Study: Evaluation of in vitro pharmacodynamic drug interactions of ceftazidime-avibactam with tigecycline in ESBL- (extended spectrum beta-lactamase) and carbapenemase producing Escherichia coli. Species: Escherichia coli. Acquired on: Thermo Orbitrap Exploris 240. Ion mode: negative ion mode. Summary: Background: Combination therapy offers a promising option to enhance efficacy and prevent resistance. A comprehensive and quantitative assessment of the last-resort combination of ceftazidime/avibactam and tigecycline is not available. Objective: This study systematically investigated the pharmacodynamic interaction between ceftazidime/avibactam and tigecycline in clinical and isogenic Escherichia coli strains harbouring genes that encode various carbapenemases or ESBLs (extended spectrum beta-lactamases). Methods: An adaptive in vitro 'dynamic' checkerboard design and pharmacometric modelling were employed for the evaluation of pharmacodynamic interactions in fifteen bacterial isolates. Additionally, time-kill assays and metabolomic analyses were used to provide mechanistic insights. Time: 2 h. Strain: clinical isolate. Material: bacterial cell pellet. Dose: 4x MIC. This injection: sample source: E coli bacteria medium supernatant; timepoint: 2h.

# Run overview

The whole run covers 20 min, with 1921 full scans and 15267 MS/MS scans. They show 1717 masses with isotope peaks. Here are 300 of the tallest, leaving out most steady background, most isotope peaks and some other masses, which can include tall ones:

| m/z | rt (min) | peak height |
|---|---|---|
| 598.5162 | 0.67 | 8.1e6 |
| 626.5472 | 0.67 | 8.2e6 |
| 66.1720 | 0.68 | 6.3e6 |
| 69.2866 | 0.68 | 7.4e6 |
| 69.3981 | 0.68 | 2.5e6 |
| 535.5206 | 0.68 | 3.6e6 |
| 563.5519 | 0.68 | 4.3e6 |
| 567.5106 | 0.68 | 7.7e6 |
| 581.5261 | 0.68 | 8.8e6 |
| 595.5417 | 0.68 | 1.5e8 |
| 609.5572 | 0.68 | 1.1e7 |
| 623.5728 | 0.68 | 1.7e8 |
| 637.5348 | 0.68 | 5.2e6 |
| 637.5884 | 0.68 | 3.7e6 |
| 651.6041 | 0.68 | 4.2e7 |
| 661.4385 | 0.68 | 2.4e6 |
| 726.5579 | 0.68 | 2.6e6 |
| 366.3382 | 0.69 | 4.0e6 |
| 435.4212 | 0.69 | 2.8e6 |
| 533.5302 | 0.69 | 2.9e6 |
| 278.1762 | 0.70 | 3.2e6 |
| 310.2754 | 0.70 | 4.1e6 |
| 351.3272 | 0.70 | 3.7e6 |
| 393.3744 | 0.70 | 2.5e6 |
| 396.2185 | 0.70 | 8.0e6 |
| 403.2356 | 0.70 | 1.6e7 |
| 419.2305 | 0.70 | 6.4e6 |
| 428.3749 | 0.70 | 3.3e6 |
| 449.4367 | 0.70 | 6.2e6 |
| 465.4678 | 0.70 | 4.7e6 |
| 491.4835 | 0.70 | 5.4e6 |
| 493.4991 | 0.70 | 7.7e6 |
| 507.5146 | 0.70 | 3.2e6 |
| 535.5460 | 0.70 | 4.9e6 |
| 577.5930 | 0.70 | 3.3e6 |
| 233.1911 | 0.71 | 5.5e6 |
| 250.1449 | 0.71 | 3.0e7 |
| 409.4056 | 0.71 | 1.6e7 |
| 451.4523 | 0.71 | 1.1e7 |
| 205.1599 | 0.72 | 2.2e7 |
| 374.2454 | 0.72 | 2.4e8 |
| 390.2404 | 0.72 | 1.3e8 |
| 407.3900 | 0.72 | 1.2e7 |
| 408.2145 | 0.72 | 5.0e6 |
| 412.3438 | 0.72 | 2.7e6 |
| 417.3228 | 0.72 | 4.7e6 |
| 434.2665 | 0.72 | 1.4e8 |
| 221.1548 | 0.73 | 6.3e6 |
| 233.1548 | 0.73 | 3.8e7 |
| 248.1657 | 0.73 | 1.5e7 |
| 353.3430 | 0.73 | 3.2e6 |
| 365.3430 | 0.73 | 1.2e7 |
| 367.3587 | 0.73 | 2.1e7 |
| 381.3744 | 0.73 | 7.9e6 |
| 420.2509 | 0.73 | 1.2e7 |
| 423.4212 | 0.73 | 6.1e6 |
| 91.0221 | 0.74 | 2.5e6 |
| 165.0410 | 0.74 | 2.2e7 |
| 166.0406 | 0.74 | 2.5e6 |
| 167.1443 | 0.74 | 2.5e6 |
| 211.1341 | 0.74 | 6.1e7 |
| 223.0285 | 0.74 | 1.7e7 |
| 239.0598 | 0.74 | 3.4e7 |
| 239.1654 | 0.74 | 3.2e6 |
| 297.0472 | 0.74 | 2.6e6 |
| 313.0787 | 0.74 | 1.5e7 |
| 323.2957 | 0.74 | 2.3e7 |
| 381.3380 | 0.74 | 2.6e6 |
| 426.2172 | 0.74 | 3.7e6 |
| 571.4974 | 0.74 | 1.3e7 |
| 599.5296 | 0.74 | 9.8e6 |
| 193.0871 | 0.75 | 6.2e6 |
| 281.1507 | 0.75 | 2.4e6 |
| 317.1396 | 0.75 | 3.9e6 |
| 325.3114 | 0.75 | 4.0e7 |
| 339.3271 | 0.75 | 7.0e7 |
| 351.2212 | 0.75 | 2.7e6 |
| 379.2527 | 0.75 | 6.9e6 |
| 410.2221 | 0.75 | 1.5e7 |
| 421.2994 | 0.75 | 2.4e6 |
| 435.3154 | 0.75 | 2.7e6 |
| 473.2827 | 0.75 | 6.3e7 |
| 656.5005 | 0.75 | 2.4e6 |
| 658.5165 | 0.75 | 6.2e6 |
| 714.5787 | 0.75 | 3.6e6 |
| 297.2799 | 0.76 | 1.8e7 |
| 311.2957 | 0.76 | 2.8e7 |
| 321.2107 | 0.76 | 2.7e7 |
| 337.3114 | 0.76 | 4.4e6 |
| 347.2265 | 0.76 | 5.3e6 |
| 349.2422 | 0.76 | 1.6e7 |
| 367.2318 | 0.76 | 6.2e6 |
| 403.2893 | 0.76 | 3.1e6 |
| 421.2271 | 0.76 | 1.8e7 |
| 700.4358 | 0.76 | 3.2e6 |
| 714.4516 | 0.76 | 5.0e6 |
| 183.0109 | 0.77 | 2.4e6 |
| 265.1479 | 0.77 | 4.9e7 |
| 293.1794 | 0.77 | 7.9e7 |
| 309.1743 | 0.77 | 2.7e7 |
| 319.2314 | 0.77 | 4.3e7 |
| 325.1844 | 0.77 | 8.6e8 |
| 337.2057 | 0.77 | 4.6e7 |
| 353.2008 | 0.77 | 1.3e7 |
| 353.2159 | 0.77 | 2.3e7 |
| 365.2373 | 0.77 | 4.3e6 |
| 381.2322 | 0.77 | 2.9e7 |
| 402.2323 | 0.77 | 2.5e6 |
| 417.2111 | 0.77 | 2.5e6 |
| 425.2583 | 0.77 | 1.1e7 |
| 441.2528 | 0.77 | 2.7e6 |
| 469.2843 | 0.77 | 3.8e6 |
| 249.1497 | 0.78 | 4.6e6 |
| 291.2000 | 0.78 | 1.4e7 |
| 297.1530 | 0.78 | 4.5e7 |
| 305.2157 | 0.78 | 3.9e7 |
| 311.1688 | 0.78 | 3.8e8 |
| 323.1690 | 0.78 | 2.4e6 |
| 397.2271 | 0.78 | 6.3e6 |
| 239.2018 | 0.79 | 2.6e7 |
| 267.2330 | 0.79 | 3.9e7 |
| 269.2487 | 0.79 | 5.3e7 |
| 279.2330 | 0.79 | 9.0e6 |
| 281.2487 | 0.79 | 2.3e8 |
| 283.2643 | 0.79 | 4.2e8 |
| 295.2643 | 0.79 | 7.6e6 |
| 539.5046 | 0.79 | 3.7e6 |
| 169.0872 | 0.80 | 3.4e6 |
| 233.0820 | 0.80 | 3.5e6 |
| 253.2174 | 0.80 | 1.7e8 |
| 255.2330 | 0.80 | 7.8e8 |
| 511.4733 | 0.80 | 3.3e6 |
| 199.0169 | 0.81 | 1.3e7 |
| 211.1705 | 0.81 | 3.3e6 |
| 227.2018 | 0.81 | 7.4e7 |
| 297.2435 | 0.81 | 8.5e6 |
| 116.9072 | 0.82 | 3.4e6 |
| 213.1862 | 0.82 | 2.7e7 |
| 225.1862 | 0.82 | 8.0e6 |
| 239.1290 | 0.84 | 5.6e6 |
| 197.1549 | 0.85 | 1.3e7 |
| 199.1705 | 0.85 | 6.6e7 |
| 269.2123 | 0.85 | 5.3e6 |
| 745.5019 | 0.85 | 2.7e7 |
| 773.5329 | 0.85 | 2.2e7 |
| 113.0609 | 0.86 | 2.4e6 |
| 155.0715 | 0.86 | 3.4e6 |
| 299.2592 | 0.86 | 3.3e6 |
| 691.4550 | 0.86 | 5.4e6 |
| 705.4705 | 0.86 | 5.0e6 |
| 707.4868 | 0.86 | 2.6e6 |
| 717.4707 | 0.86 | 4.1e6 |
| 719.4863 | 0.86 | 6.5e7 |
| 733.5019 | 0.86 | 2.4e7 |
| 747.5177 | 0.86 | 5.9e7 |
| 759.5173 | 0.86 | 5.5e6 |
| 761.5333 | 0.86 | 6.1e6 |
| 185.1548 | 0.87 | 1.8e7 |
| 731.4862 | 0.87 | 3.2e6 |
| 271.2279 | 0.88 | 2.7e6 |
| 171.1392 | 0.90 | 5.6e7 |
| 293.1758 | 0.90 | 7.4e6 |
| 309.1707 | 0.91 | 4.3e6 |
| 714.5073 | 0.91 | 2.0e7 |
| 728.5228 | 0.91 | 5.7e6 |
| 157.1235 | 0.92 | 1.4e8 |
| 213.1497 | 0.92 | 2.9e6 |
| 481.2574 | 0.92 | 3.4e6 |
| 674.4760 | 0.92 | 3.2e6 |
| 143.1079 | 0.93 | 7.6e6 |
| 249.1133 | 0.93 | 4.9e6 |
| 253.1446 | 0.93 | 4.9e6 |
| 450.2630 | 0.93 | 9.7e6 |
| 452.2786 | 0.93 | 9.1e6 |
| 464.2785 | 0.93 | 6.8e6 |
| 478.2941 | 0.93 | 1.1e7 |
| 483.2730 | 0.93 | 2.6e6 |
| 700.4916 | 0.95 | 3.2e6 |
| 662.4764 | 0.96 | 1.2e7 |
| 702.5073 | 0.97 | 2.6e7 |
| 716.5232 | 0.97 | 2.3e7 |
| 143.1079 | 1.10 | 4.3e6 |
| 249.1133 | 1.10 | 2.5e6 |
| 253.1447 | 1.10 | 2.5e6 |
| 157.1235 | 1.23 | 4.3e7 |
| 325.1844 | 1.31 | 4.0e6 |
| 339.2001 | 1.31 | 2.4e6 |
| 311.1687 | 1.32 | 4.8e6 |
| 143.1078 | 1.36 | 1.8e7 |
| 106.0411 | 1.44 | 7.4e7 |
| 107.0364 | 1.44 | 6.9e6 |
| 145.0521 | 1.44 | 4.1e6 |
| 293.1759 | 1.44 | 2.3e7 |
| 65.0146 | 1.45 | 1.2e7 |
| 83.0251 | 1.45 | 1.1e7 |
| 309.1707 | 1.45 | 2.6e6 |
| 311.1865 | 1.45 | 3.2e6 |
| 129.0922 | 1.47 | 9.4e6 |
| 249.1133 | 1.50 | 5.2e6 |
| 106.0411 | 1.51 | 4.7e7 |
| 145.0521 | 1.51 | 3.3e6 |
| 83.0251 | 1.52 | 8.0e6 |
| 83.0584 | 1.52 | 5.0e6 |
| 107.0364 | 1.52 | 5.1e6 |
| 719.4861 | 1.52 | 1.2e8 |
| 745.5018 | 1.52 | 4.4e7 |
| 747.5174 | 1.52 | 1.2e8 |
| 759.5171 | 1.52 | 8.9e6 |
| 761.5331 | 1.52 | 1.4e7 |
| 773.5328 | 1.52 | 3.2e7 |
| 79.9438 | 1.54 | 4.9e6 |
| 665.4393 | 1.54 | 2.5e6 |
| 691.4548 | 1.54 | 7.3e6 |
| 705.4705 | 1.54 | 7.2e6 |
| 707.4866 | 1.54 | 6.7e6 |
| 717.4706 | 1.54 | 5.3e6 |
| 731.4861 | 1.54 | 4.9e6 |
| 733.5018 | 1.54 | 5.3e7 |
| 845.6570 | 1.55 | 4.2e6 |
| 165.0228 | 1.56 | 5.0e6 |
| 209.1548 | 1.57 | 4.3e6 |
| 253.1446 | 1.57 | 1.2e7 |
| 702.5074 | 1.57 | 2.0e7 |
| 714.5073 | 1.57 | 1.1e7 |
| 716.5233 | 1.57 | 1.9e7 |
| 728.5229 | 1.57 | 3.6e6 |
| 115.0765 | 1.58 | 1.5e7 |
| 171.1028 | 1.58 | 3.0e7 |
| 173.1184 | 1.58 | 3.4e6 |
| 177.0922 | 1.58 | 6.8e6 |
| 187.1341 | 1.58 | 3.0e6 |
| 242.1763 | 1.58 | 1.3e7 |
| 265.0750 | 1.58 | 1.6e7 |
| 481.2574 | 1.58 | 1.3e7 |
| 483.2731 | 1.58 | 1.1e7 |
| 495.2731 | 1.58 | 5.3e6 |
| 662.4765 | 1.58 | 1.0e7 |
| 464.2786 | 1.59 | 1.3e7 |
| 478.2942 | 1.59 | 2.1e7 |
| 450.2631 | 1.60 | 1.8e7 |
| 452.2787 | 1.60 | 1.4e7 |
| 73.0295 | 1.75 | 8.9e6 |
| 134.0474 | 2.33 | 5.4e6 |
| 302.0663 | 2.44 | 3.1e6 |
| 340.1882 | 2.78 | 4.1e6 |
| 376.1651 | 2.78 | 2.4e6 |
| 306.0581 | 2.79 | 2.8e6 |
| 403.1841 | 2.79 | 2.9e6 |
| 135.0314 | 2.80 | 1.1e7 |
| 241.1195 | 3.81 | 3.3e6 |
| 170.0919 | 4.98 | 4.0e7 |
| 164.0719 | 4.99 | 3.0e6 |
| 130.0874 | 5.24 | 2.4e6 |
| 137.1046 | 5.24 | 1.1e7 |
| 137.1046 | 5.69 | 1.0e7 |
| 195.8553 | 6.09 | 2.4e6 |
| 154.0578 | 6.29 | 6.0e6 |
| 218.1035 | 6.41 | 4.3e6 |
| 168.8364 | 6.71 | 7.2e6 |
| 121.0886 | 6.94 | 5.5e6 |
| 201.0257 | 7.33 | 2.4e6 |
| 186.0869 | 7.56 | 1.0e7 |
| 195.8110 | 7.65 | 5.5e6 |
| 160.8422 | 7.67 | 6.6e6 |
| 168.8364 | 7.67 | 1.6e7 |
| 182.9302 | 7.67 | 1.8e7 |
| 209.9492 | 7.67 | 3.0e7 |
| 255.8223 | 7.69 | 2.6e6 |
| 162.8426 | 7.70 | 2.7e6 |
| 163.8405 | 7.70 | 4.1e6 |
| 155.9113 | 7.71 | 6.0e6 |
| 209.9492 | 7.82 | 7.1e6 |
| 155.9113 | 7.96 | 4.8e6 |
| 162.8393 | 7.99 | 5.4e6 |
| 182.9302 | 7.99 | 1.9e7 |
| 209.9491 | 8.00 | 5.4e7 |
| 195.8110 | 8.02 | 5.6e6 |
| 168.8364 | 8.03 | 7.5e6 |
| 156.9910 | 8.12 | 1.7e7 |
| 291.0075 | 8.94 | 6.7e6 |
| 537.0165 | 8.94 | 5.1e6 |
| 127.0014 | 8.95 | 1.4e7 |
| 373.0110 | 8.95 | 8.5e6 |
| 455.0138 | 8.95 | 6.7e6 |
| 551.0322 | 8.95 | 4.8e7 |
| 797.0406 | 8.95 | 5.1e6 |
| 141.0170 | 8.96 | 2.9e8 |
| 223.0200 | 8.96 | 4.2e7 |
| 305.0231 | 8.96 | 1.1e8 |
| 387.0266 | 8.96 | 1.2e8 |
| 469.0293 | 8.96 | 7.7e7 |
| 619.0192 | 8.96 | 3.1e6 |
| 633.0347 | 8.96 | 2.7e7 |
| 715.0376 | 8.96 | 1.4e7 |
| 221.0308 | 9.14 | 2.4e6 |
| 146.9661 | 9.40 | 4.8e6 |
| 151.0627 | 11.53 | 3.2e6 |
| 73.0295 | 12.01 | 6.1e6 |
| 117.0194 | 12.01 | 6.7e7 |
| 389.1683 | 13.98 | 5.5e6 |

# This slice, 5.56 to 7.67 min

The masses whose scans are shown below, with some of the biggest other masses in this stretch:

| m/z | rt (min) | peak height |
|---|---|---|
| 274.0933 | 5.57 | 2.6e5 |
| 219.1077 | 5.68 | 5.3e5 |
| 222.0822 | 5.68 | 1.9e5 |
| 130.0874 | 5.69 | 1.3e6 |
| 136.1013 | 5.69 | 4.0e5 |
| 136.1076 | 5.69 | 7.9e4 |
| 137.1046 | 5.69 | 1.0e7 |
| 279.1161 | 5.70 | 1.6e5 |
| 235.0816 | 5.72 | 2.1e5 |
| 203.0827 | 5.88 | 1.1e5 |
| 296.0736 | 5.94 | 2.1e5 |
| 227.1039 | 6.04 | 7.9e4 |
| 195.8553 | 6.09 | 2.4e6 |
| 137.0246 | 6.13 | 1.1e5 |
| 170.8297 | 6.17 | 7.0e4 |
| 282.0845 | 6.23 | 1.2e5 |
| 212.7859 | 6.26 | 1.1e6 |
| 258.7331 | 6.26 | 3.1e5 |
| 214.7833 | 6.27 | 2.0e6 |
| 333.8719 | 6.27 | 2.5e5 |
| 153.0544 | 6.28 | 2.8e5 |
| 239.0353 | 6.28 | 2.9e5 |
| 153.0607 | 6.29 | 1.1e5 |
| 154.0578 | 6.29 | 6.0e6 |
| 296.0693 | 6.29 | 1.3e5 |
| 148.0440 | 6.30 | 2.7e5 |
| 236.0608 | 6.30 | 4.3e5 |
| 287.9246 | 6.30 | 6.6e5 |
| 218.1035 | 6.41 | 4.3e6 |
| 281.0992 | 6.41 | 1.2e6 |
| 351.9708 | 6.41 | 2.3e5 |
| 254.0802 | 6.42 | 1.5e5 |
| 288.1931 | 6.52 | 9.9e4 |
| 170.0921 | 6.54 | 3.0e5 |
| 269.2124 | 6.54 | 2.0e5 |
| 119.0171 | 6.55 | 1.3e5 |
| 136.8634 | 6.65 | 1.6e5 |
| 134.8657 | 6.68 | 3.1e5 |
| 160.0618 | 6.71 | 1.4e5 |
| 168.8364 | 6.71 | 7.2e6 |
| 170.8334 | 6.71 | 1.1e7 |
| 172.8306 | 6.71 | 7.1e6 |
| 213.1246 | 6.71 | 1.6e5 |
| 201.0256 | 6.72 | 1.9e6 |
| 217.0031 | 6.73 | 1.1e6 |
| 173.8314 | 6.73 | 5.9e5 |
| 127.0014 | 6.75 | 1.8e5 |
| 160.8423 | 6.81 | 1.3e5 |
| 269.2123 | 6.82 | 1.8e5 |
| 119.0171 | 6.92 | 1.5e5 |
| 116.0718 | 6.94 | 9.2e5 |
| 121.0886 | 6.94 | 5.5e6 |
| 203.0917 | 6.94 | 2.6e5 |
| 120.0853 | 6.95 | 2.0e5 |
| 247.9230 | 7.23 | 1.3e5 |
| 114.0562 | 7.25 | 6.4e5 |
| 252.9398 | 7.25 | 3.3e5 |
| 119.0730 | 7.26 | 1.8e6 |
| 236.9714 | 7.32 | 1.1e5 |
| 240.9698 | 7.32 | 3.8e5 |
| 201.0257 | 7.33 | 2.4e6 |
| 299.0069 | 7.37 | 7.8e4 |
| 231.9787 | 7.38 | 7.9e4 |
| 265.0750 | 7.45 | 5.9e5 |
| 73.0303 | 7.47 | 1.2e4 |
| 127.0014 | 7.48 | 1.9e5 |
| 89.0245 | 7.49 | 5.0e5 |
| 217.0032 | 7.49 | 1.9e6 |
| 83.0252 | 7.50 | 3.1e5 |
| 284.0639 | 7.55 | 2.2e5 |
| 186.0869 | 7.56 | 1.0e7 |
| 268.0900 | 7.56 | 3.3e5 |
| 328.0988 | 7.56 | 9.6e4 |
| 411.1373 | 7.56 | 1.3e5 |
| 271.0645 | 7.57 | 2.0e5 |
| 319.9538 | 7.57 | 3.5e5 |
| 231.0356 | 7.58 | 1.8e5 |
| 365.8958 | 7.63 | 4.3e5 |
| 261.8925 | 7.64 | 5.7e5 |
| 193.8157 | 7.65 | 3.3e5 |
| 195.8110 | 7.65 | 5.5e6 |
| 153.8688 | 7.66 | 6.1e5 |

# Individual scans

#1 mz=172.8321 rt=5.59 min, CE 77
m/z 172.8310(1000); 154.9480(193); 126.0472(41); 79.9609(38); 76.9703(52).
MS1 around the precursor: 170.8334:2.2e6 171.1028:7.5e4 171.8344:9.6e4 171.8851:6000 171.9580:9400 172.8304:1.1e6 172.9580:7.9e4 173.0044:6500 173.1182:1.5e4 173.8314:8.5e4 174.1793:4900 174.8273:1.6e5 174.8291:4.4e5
Reads as inorganic or metal-containing ion. (p = 0.65)

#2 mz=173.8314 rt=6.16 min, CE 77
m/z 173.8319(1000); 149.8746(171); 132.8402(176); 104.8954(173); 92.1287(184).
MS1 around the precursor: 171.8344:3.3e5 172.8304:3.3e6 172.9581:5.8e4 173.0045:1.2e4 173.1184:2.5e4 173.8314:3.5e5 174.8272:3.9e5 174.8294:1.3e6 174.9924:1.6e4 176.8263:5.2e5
Reads as inorganic or metal-containing ion. (p = 0.65)

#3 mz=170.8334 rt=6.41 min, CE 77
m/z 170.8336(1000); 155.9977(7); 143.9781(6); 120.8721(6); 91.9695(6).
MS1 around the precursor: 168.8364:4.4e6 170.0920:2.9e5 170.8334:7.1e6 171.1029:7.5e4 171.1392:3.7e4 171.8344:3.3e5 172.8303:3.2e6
Reads as inorganic or metal-containing ion. (p = 0.65)

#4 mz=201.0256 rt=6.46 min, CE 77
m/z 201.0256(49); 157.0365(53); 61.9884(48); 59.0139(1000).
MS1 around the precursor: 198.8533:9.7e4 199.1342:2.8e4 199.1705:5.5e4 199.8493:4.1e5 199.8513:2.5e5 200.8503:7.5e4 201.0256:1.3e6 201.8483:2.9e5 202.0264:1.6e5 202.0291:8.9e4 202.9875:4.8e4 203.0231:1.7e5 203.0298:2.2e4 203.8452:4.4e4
Tentative formulas, best first: C5H13O4S2- 0.24.

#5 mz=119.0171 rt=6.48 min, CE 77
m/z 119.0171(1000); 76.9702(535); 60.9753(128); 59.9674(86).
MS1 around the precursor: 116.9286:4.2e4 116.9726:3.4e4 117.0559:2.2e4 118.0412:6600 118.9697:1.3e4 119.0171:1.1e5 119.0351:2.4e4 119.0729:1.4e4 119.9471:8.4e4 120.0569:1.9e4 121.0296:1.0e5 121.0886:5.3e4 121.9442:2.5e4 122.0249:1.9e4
Tentative composition C4H7O2S-. (p = 0.51). Likely class: Sulfonyls.
Peak assignments:
- 119.0171: C4H7O2S- precursor
- 76.9702: CHO2S- (loss of C3H6)
- 60.9753: CHOS- (loss of C3H6O)

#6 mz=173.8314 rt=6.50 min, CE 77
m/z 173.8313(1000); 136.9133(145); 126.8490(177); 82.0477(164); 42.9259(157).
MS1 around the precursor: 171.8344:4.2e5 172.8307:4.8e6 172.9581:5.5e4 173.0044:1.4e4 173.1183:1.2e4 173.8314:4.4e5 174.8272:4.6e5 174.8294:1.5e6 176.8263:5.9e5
Reads as inorganic or metal-containing ion. (p = 0.65)

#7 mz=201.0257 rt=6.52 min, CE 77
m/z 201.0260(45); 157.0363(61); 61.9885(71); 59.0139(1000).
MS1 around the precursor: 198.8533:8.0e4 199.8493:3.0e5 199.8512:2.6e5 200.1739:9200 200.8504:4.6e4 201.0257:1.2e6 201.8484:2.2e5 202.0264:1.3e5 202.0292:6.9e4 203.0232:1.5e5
Tentative formulas, best first: C5H5N4O5- 0.30.

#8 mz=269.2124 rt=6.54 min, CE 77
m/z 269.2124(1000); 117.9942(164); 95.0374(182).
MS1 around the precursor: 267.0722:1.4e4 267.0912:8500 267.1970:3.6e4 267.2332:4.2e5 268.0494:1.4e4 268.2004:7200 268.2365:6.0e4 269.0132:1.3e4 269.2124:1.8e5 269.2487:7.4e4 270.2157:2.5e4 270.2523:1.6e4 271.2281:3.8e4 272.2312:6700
Tentative composition C16H29O3-. A better scan would help confirm this.

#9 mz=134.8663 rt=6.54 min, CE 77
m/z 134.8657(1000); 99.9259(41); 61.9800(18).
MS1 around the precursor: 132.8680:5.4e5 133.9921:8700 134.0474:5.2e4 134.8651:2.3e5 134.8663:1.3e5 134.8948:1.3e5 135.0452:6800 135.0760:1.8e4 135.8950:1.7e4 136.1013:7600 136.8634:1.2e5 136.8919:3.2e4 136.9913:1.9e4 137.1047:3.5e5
Reads as inorganic or metal-containing ion. A better scan would help confirm this. (p = 0.78) The spectrum may be mixed.

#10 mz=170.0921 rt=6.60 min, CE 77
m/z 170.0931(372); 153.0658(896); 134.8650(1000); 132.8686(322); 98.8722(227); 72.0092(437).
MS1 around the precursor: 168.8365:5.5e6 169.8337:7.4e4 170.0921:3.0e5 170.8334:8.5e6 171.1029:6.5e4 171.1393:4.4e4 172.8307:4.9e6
Precursor loses NH3 to 153.0658.

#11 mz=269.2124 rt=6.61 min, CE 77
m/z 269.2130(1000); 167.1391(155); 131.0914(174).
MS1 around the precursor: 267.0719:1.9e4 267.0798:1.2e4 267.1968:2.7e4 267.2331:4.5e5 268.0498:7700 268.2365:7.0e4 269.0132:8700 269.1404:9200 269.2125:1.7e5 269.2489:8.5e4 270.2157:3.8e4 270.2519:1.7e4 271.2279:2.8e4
Tentative composition C16H29O3-. A better scan would help confirm this.

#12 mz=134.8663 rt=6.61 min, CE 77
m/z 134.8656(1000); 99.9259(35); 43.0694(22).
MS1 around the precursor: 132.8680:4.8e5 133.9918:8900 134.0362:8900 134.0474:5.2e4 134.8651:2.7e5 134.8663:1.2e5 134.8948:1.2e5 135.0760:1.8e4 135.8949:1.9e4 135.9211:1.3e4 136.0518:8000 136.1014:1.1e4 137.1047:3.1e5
Reads as inorganic or metal-containing ion. A better scan would help confirm this. (p = 0.78)

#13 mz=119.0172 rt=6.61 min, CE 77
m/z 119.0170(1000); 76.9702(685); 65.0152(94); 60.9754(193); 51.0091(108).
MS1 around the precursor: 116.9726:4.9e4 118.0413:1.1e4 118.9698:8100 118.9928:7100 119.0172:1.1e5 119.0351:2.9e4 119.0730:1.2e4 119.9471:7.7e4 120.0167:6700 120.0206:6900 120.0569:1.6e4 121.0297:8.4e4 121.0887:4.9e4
Tentative composition C4H7O2S-. (p = 0.68).
Peak assignments:
- 119.0170: C4H7O2S- precursor
- 76.9702: CHO2S- (loss of C3H6)
- 60.9754: CHOS- (loss of C3H6O)

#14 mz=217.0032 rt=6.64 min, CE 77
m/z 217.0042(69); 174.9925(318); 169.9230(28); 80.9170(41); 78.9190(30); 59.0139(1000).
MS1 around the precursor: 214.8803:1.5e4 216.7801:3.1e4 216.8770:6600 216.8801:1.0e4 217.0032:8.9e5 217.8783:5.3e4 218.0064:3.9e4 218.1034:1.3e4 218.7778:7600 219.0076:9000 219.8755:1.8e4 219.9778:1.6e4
Tentative composition C4H9O8S-. This ion alone may not settle the call. (p = 0.66).
Peak assignments:
- 217.0042: C4H9O8S- precursor
- 174.9925: C2H7O7S- (loss of C2H2O)
- 59.0139: C2H3O2- (loss of C2H6O6S)

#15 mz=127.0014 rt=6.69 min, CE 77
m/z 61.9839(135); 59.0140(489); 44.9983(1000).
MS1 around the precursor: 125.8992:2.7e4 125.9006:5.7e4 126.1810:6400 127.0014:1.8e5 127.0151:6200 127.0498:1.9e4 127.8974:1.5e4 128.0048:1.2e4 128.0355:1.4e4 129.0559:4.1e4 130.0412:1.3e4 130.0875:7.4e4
Reads as salt cluster ion (C3H4O4Na-). (p = 0.96)

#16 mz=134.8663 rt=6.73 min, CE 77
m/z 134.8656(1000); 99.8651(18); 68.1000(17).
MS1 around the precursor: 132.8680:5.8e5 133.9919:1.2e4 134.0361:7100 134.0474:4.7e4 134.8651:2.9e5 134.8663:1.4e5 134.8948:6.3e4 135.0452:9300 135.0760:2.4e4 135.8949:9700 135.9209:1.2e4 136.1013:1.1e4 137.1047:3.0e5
Reads as inorganic or metal-containing ion. A better scan would help confirm this. (p = 0.77)

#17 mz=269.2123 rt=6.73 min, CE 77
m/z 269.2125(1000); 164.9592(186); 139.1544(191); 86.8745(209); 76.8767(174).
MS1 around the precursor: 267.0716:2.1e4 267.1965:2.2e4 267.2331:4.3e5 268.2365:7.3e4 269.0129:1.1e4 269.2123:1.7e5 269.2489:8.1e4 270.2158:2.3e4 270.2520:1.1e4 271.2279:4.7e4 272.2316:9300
Tentative composition C16H29O3-. May be an in-source fragment.

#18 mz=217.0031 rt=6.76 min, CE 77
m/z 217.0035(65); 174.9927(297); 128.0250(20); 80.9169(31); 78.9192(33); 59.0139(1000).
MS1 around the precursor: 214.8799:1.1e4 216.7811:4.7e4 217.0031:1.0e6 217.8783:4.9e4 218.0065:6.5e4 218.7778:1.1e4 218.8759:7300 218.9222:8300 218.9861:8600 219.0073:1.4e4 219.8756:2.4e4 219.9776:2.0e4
Ion C4H9O8S-, likely [M+HCOO]- of C3H8O6S; structure open. This ion alone may not settle the call. (p = 0.70).
Peak assignments:
- 217.0035: C4H9O8S- precursor
- 174.9927: C2H7O7S- (loss of C2H2O)
- 59.0139: C2H3O2- (loss of C2H6O6S)

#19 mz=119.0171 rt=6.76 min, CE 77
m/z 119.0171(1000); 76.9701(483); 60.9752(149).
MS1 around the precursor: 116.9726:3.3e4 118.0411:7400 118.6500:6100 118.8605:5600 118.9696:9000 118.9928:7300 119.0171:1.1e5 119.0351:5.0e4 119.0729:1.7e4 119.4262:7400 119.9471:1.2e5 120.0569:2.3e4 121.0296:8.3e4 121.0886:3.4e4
Tentative composition C4H7O2S-. (p = 0.51).
Peak assignments:
- 119.0171: C4H7O2S- precursor
- 76.9701: CHO2S- (loss of C3H6)
- 60.9752: CHOS- (loss of C3H6O)

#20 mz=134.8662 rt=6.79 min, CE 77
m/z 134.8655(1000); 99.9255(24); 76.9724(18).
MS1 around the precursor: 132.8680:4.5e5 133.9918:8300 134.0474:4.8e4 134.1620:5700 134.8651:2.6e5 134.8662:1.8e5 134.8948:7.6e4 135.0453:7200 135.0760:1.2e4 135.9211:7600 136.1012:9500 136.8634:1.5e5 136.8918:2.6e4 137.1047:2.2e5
Reads as inorganic or metal-containing ion. A better scan would help confirm this. (p = 0.78) The spectrum may be mixed.

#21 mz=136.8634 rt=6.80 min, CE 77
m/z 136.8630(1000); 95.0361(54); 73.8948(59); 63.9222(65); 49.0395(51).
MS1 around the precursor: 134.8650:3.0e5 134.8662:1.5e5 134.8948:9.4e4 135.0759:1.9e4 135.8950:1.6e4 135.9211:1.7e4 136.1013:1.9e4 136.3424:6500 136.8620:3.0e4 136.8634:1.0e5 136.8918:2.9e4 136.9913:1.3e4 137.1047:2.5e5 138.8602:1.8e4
Reads as inorganic or metal-containing ion. A better scan would help confirm this. (p = 0.76) The spectrum may be mixed.

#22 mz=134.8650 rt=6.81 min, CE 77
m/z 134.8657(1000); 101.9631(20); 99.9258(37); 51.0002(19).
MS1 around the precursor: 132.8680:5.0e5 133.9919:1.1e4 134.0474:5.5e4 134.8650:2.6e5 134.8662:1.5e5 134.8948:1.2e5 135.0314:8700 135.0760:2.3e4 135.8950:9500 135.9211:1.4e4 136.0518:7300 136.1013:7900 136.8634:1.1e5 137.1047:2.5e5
Reads as inorganic or metal-containing ion. A better scan would help confirm this. (p = 0.78) The spectrum may be mixed.

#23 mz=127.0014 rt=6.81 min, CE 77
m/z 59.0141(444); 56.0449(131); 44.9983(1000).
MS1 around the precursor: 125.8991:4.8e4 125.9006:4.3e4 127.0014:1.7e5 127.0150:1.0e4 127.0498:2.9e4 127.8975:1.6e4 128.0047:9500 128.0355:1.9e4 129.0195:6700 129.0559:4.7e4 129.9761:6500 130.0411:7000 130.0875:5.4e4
Reads as salt cluster ion (C3H4O4Na-). (p = 0.97)

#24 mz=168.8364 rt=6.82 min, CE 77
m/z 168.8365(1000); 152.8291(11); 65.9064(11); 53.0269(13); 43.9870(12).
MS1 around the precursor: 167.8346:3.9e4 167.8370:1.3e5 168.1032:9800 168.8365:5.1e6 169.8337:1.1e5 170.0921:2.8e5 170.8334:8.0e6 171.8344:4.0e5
Reads as inorganic or metal-containing ion. (p = 0.65)

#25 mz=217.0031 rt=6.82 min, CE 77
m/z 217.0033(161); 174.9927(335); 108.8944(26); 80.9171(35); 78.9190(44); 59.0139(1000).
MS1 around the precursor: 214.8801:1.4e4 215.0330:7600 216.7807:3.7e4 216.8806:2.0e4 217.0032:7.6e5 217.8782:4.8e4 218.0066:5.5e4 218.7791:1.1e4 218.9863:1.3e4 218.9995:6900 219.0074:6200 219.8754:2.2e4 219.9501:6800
Tentative composition C4H9O8S-. This ion alone may not settle the call. (p = 0.65).
Peak assignments:
- 217.0033: C4H9O8S- precursor
- 174.9927: C2H7O7S- (loss of C2H2O)
- 59.0139: C2H3O2- (loss of C2H6O6S)

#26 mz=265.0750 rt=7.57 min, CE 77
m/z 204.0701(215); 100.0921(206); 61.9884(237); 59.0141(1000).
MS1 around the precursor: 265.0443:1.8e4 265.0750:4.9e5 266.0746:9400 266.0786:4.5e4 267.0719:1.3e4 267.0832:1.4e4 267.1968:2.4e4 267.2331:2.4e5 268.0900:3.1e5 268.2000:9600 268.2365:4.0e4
Tentative composition C10H17O6S-. (p = 0.52).
Peak assignments:
- 59.0141: C2H3O2-

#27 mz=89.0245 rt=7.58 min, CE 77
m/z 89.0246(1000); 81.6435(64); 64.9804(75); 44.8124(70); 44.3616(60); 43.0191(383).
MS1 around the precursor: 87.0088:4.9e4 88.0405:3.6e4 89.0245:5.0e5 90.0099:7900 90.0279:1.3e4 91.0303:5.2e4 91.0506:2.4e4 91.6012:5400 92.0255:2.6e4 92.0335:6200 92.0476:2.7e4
Ion formula C3H5O3-; adduct and structure open. A better scan would help confirm this. (p = 0.98).
Peak assignments:
- 89.0246: C3H5O3- precursor
- 43.0191: C2H3O- (loss of CH2O2)

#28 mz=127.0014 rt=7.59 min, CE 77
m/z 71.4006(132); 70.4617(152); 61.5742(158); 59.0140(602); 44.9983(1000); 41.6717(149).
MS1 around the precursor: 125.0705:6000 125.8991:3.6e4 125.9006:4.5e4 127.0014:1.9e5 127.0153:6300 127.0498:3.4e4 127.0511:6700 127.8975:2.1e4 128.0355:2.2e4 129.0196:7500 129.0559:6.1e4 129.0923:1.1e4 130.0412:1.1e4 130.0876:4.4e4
Reads as salt cluster ion (C3H4O4Na-). (p = 0.97)

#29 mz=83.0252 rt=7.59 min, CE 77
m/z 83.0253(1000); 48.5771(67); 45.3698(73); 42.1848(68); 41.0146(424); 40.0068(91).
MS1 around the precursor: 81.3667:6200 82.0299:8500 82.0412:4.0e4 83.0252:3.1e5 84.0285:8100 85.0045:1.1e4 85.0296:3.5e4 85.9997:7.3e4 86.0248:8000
Ion C3H3N2O-, likely [M-H]- of C3H4N2O; structure open. (p = 0.98).
Structure candidates for C3H4N2O [M-H]-, most likely first:
- N-cyanoacetamide, CC(=O)NC#N (0.45)
- none of these (0.55)

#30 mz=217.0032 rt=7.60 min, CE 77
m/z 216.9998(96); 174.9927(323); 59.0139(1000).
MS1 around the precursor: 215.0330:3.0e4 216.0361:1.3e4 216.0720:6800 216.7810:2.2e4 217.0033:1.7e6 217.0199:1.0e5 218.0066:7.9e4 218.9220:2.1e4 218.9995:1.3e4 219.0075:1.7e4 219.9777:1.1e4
Tentative formulas, best first: C4H11O6P2- 0.75. If right, neutral C4H12O6P2, [M-H]-. If C4H11O6P2-: fragments: 174.9927 C2H9O5P2-, 59.0139 C2H3O2-. Precursor loses C2H2O to 174.9927.

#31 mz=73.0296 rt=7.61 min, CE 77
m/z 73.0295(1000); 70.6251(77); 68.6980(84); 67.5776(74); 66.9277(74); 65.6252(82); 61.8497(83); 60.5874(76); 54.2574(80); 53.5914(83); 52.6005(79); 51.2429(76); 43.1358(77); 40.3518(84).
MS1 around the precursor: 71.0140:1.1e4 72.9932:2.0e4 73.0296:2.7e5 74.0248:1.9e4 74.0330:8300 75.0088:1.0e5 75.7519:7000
Ion formula C3H5O2-; adduct and structure open.

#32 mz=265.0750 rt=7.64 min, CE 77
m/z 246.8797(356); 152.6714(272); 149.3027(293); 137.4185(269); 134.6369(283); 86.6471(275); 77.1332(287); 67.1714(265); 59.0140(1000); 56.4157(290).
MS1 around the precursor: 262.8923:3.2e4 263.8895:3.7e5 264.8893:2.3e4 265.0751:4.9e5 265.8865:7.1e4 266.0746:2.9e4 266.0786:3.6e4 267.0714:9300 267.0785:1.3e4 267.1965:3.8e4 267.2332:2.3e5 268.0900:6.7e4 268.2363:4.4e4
Tentative composition C10H17O6S-. A better scan would help confirm this. Much of the strong signal is not assigned to this ion.

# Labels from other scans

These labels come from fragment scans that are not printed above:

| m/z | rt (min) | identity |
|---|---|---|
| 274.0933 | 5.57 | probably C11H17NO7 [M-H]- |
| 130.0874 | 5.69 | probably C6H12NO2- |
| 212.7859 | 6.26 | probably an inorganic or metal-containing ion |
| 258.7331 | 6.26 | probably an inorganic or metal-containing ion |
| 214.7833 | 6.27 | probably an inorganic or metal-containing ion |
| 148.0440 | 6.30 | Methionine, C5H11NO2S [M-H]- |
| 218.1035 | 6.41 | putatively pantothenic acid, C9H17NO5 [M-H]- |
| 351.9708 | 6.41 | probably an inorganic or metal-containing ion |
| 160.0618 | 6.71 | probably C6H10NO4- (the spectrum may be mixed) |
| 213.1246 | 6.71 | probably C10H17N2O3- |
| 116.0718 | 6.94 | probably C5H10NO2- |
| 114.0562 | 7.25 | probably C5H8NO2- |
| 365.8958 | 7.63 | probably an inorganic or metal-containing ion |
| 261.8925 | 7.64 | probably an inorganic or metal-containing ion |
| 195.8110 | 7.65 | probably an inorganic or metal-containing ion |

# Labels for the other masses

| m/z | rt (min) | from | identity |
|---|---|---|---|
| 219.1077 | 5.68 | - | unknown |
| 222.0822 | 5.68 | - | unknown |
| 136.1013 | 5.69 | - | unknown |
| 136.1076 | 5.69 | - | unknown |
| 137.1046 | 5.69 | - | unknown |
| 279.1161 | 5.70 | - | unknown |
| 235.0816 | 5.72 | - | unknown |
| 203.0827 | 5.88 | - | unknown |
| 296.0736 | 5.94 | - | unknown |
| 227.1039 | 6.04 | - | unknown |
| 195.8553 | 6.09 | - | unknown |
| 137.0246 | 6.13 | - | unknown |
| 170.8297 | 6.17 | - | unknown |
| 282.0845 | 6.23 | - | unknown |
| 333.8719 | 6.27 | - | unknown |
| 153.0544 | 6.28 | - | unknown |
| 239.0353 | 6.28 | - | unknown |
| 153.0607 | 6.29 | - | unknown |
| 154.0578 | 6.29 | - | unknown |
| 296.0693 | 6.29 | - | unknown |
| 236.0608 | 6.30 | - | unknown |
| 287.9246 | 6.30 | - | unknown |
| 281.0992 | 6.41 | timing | probably [M+NO3]- of the molecule that gives 218.1035 (putatively pantothenic acid) |
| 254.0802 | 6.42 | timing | probably [M+Cl]- of the molecule that gives 218.1035 (putatively pantothenic acid) |
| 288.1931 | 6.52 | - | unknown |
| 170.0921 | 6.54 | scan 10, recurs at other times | unknown (perhaps background, or a peak's tail) |
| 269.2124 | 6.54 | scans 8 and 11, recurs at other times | tentatively C16H29O3- (perhaps background, or a peak's tail) |
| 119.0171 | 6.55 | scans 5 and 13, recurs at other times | tentatively C4H7O2S- (perhaps background, or a peak's tail) |
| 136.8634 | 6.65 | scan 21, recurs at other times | probably an inorganic or metal-containing ion (perhaps background, or a peak's tail) |
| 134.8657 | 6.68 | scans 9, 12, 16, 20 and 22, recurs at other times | probably an inorganic or metal-containing ion (perhaps background, or a peak's tail) |
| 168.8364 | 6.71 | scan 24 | probably an inorganic or metal-containing ion |
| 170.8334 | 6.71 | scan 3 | probably an inorganic or metal-containing ion |
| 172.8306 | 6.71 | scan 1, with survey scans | probably an isotope peak of 170.8334 |
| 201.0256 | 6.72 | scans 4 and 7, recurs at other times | unknown (perhaps background, or a peak's tail) |
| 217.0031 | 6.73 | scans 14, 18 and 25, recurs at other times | probably C3H8O6S [M+HCOO]- (perhaps background, or a peak's tail) |
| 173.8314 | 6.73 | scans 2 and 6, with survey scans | probably an isotope peak of 170.8334 |
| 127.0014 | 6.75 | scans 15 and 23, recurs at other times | probably a salt cluster ion (perhaps background, or a peak's tail) |
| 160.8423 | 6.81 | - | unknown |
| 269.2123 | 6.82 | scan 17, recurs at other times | tentatively C16H29O3- (perhaps background, or a peak's tail) |
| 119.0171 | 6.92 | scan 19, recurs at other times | tentatively C4H7O2S- (perhaps background, or a peak's tail) |
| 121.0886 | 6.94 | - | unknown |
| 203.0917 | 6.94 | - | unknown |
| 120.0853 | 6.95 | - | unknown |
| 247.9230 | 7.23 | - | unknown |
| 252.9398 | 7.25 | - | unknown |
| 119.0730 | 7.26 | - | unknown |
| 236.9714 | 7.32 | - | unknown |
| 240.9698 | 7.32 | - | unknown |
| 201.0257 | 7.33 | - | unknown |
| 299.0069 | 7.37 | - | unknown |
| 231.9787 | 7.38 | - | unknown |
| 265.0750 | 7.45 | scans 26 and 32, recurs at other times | tentatively C10H17O6S- (perhaps background, or a peak's tail) |
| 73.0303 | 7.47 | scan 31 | probably C3H5O2- |
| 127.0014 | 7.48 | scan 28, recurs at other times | probably a salt cluster ion (perhaps background, or a peak's tail) |
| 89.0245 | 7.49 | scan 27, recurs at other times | probably C3H5O3- (perhaps background, or a peak's tail) |
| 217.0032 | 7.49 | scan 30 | unknown |
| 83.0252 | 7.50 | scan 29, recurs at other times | probably C3H4N2O [M-H]- (perhaps background, or a peak's tail) |
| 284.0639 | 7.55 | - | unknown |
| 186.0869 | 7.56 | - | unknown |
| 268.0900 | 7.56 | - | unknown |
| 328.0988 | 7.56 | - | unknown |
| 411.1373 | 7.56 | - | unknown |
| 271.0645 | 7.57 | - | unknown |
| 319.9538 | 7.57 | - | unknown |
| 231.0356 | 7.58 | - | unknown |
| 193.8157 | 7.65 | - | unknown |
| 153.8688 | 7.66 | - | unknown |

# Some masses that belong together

- At 6.41 min, 3 masses probably come from one molecule, putatively pantothenic acid (C9H17NO5): 218.1035 [M-H]-, 254.0802 [M+Cl]- and 281.0992 [M+NO3]-.